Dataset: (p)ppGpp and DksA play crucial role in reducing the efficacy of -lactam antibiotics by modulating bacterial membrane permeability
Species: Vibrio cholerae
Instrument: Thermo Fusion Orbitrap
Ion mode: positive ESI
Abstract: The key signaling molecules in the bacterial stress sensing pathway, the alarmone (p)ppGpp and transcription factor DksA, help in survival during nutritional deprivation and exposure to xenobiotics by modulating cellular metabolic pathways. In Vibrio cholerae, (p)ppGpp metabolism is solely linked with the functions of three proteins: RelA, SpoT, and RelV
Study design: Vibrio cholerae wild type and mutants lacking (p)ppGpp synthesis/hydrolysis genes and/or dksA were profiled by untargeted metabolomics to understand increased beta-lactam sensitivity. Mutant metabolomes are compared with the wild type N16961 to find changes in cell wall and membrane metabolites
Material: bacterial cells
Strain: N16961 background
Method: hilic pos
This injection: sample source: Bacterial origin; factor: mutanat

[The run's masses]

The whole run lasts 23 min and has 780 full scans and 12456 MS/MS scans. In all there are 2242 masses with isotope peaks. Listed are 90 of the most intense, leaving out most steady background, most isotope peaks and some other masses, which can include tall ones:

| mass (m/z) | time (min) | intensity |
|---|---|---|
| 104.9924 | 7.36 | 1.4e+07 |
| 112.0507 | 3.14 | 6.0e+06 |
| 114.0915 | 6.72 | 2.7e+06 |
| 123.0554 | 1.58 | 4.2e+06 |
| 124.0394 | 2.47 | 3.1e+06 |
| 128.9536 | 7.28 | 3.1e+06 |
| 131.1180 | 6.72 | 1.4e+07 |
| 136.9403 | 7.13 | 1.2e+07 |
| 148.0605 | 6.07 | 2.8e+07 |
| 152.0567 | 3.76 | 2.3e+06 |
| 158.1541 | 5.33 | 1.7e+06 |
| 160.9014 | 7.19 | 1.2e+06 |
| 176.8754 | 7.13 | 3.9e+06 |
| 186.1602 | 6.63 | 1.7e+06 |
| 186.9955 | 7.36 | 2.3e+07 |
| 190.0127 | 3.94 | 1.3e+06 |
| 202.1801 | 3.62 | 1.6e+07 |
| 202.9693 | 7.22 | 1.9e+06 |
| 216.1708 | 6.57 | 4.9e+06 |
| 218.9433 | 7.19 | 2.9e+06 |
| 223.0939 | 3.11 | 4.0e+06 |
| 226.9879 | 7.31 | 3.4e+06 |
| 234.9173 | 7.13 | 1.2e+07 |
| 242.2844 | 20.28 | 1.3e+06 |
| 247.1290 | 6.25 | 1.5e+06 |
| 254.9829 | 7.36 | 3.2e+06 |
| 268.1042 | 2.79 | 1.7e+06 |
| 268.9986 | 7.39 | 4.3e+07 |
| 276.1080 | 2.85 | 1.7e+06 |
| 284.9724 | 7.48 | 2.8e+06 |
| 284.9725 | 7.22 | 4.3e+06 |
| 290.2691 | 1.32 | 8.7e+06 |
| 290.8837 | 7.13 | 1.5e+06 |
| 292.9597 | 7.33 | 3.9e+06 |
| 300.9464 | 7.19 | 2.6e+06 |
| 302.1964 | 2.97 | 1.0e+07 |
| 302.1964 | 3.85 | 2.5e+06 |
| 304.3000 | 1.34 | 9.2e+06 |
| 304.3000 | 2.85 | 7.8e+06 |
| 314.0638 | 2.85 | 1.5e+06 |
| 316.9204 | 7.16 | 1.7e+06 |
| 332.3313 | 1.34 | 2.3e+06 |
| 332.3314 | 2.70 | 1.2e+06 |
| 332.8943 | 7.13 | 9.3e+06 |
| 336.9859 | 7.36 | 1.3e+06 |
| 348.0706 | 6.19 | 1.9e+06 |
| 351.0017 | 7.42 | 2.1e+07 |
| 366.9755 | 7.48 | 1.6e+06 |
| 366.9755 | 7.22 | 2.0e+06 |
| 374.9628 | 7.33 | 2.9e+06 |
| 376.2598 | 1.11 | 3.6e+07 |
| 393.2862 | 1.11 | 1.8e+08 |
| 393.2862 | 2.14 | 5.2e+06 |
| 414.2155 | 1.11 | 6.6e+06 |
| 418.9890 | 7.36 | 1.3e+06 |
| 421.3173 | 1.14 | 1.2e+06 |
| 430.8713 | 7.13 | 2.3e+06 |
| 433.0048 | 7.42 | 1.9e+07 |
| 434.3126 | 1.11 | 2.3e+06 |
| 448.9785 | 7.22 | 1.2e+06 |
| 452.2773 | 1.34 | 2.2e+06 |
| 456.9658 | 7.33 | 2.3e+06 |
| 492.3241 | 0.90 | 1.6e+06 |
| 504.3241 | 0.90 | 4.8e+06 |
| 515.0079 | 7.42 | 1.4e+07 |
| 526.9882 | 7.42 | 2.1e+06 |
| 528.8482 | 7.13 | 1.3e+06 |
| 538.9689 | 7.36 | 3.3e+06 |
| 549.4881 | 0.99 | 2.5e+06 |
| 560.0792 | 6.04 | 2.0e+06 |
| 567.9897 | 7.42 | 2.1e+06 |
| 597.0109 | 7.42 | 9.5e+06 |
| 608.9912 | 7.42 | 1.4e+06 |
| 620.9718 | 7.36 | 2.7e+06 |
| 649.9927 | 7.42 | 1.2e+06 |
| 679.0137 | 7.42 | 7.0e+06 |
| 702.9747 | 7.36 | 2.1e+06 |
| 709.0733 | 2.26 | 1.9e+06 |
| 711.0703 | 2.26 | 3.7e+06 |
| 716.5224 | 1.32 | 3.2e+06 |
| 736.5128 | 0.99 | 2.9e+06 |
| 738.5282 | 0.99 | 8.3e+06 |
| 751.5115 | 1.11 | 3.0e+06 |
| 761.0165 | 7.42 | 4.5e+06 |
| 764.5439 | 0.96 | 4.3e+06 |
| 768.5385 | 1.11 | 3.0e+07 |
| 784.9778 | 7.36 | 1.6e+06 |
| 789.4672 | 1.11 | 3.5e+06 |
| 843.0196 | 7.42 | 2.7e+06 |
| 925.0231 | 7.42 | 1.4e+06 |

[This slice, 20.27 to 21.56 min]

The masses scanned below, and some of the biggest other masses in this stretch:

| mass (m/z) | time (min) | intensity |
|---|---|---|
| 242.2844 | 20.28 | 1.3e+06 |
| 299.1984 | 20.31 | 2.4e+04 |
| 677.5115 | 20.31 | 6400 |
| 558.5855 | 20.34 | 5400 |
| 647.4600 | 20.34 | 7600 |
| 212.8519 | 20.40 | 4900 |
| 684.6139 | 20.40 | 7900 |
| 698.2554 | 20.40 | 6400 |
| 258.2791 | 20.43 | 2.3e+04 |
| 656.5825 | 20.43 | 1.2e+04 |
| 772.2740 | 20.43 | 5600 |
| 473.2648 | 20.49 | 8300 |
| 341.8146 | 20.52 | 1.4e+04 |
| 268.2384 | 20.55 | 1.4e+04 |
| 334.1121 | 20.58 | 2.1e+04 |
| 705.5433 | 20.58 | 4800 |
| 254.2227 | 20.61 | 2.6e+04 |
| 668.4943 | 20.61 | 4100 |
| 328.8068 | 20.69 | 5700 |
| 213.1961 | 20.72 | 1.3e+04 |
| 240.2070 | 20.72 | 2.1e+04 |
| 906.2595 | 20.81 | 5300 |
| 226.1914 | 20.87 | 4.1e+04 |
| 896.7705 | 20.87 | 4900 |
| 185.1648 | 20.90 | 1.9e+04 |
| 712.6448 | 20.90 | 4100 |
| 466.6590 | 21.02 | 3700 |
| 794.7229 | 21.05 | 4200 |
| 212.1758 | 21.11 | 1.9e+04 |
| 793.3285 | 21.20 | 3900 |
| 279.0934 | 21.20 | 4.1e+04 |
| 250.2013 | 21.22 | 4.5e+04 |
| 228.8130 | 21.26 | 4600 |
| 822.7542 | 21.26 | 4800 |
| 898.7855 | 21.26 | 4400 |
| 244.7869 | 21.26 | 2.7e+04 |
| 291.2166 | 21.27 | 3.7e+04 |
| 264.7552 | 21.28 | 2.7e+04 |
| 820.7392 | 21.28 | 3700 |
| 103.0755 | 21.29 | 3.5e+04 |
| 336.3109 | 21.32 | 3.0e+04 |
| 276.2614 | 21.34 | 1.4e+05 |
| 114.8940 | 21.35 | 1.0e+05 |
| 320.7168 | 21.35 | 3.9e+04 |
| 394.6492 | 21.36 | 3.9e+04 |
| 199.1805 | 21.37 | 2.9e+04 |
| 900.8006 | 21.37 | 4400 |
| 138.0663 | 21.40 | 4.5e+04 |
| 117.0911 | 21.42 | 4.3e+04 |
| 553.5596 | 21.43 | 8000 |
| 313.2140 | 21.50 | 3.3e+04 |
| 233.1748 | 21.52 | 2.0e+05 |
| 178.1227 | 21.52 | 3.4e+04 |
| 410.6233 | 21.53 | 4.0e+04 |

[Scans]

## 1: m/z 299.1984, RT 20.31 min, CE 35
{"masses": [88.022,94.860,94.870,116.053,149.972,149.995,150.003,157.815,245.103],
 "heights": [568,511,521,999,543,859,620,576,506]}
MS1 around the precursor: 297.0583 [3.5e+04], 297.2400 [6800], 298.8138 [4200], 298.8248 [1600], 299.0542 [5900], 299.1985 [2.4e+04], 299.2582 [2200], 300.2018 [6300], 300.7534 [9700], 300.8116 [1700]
Ion formula C15H32KO3+; adduct and structure open. Another ion of the same compound would help confirm this. Some main peaks are unassigned, so the spectrum may be mixed.

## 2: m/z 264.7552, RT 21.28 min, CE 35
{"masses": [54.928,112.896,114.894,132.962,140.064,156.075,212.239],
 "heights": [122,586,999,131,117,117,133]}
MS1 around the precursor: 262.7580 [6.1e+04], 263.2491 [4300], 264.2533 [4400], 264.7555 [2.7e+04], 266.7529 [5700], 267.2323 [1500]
Reads as inorganic or metal-containing ion. Confidence 0.65.

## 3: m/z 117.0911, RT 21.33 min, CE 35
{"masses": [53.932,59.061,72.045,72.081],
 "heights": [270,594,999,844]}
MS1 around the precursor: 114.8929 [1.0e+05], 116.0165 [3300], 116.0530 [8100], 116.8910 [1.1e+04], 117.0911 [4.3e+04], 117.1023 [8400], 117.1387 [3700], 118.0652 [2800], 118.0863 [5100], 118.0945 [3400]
Best ion formula, uncertain: C6H13O2+. Some main peaks are unassigned, so the spectrum may be mixed.

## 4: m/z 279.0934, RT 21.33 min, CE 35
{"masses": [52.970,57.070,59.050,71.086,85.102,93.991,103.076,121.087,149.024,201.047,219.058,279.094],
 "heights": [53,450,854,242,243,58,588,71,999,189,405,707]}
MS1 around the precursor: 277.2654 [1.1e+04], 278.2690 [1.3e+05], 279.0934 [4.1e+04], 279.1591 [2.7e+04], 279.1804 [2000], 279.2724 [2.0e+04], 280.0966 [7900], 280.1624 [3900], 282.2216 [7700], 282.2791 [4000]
Best ion formula, uncertain: C18H16OP+. The spectrum may be mixed.

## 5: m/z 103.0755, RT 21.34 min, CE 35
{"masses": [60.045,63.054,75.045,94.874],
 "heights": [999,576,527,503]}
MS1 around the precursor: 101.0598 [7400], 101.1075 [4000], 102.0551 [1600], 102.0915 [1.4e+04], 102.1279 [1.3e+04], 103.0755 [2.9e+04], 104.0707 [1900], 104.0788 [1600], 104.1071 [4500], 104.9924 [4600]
Likely formula C5H10O2 ([M+H]+, ion C5H11O2+). Some main peaks are unassigned, so the spectrum may be mixed.

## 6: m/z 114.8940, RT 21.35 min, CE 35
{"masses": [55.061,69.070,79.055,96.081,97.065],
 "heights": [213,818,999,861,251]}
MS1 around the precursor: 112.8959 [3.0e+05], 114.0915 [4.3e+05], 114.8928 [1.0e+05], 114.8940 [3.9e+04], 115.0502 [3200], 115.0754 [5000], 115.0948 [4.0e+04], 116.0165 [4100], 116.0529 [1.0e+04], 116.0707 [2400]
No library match. Formula: undetermined.

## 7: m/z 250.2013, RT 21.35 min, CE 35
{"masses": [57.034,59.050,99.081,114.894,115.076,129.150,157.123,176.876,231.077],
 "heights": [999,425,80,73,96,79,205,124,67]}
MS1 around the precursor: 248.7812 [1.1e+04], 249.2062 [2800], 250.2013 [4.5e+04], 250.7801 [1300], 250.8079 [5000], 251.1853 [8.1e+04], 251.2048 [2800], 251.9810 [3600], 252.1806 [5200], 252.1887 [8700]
Best ion formula, uncertain: C12H28NO4+. Confidence 0.67.
Candidates for C12H24O4 [M+NH4]+, with the chance of each:
  C=CCOCC(C)OCC(C)OCC(C)O 0.31
  2-[2-(2-prop-2-enoxypropoxy)propoxy]propan-1-ol, C=CCOC(C)COC(C)COC(C)CO 0.05
  none of these 0.64
Peaks:
  157.123: C9H17O2+
  115.076: C6H11O2+
  99.081: C6H11O+
  59.050: C3H7O+ (loss of C9H21NO3)
  57.034: C3H5O+

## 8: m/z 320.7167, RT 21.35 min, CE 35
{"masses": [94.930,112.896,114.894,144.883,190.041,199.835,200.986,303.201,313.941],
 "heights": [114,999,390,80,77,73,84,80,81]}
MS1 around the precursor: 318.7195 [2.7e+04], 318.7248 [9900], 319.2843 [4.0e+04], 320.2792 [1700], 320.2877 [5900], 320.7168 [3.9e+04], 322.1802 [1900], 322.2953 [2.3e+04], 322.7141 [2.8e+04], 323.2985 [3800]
Reads as inorganic or metal-containing ion. A better scan would help confirm this. Confidence 0.78.

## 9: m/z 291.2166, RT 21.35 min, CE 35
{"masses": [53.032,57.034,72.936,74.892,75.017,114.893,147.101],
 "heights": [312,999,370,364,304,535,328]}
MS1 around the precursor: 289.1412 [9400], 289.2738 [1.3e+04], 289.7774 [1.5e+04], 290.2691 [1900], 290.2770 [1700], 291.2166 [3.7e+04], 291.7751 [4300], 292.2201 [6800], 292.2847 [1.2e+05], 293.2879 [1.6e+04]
Best ion formula, uncertain: C15H31O5+. Some main peaks are unassigned, so the spectrum may be mixed.

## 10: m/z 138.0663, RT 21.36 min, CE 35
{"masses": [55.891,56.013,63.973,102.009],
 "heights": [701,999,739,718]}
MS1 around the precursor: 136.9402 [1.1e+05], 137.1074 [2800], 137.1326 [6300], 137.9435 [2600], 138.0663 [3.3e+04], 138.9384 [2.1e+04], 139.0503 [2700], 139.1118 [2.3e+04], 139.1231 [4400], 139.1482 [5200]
Ion formula C6H8N3O+; adduct and structure open. Some main peaks are unassigned, so the spectrum may be mixed.

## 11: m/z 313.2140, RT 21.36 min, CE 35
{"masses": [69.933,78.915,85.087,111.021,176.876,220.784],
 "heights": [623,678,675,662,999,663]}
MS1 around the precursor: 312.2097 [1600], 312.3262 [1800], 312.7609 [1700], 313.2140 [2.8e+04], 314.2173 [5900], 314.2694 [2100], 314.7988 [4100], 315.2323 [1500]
Ion formula C16H34KO3+; adduct and structure open. Another ion of the same compound would help confirm this. Some main peaks are unassigned, so the spectrum may be mixed.

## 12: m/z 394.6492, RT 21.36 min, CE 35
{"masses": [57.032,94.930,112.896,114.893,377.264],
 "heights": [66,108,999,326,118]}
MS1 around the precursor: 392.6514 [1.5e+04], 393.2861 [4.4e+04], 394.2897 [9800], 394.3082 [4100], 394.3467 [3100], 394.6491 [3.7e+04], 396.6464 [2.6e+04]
Reads as inorganic or metal-containing ion. A better scan would help confirm this. Confidence 0.78.

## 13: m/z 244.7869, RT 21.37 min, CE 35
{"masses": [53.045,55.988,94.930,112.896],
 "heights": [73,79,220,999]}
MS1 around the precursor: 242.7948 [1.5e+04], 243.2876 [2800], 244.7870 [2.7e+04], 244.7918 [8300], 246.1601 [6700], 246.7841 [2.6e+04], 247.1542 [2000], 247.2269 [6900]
Reads as inorganic or metal-containing ion. A better scan would help confirm this. Confidence 0.78.

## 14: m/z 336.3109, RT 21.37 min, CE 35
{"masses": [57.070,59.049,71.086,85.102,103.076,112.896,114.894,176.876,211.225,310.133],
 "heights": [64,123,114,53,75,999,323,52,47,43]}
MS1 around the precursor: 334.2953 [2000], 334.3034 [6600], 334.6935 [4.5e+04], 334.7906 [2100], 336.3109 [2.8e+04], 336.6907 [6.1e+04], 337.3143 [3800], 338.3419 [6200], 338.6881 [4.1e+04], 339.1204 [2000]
Best ion formula, uncertain: C18H42NO4+. Some main peaks are unassigned, so the spectrum may be mixed. The spectrum may be mixed.

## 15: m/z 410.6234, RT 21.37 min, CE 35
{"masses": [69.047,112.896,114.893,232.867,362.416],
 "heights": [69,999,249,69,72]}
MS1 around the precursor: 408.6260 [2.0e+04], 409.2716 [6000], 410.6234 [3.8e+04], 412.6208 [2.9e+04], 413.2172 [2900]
Reads as inorganic or metal-containing ion. A better scan would help confirm this. Confidence 0.78.

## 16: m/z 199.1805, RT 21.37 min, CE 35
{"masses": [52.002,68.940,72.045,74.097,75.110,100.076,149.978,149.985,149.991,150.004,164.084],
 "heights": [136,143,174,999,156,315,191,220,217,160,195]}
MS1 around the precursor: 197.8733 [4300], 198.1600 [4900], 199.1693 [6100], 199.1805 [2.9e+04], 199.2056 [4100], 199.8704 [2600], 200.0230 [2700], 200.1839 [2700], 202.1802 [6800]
Best ion formula, uncertain: C11H23N2O+. Confidence 0.63.
Candidates for C11H22N2O [M+H]+, with the chance of each:
  3-cyclohexyl-1,1-diethylurea, CCN(CC)C(=O)NC1CCCCC1 0.14
  none of these 0.86
Peaks:
  100.076: C5H10NO+ (loss of C6H13N)
  74.097: C4H12N+ (loss of C7H11NO)
  72.045: C3H6NO+ (loss of C8H17N)

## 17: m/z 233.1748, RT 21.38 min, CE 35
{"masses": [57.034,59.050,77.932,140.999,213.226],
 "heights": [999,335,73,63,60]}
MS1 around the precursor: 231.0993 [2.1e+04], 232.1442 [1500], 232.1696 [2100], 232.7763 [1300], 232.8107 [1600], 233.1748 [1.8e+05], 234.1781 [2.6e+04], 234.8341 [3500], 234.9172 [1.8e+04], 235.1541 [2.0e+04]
Best ion formula, uncertain: C12H25O4+. Confidence 0.89.
Candidates, with the chance of each:
  Tetrapropylene glycol, CC(O)COC(C)COC(C)COC(C)CO as [M+H-H2O]+ 0.06
  3-[3-(3-prop-2-enoxypropoxy)propoxy]propan-1-ol, C=CCOCCCOCCCOCCCO as [M+H]+ 0.04
  CC=COC(C)COCC(C)OCC(C)O as [M+H]+ (in silico) 0.04
  none of these 0.86
Peaks:
  59.050: C3H7O+ (loss of C9H18O3)
  57.034: C3H5O+ (loss of C9H20O3)

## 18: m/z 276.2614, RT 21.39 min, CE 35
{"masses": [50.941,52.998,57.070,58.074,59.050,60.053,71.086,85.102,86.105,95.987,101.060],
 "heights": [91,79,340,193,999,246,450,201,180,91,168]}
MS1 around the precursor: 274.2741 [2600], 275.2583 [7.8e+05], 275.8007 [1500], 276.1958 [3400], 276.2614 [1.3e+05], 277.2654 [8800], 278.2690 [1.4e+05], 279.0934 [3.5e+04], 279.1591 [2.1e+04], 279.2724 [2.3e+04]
Likely formula C16H34O3 ([M+H]+, ion C16H35O3+). The selected precursor is its M+1 isotope peak. Confidence 0.91.

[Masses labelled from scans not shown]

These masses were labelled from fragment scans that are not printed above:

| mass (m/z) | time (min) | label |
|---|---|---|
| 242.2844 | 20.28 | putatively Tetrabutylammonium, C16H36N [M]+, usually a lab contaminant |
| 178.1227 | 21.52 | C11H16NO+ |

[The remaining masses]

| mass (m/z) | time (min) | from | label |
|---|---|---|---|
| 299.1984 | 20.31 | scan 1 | probably C15H32KO3+ (the spectrum may be mixed) |
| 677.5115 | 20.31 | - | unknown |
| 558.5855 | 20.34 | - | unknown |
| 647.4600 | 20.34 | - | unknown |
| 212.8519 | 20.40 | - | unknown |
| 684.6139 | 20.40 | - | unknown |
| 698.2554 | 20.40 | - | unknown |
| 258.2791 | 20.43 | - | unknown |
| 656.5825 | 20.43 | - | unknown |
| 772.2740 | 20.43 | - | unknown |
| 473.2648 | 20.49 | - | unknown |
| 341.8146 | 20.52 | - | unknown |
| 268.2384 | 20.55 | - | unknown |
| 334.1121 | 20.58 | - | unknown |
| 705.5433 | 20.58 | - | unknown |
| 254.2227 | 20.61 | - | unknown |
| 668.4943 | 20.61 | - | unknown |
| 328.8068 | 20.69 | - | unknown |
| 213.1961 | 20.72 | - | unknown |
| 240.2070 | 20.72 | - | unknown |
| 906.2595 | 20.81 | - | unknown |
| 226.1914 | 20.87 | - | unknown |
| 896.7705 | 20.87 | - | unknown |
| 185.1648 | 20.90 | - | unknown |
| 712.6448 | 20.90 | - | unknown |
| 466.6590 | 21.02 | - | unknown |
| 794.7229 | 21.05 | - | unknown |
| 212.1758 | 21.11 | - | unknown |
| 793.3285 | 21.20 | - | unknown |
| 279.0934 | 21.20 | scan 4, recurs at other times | tentatively C18H16OP+ (the spectrum may be mixed) (perhaps background, or a peak's tail) |
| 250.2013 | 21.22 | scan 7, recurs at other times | tentatively C12H28NO4+ (perhaps background, or a peak's tail) |
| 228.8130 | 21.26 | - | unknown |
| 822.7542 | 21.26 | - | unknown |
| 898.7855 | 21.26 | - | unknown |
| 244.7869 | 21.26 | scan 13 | probably an inorganic or metal-containing ion |
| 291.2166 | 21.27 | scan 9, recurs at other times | tentatively C15H31O5+ (the spectrum may be mixed) (perhaps background, or a peak's tail) |
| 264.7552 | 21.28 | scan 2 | probably an inorganic or metal-containing ion |
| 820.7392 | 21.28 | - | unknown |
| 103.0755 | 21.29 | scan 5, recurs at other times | probably C5H10O2 [M+H]+ (the spectrum may be mixed) (perhaps background, or a peak's tail) |
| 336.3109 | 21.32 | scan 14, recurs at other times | tentatively C18H42NO4+ (the spectrum may be mixed) (perhaps background, or a peak's tail) |
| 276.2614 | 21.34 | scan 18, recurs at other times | perhaps an isotope peak of C16H35O3+ (perhaps background, or a peak's tail) |
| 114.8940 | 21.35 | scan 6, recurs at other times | unknown (perhaps background, or a peak's tail) |
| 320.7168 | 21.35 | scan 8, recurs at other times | probably an inorganic or metal-containing ion (perhaps background, or a peak's tail) |
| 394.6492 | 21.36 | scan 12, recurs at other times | probably an inorganic or metal-containing ion (perhaps background, or a peak's tail) |
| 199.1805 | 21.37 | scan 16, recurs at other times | tentatively C11H23N2O+ (perhaps background, or a peak's tail) |
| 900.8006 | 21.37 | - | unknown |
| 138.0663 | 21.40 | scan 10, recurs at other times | probably C6H8N3O+ (the spectrum may be mixed) (perhaps background, or a peak's tail) |
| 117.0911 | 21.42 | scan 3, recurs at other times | tentatively C6H13O2+ (the spectrum may be mixed) (perhaps background, or a peak's tail) |
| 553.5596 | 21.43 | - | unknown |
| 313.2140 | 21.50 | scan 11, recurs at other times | probably C16H34KO3+ (the spectrum may be mixed) (perhaps background, or a peak's tail) |
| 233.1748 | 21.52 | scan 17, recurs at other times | tentatively C12H25O4+ (perhaps background, or a peak's tail) |
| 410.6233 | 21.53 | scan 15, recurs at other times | probably an inorganic or metal-containing ion (perhaps background, or a peak's tail) |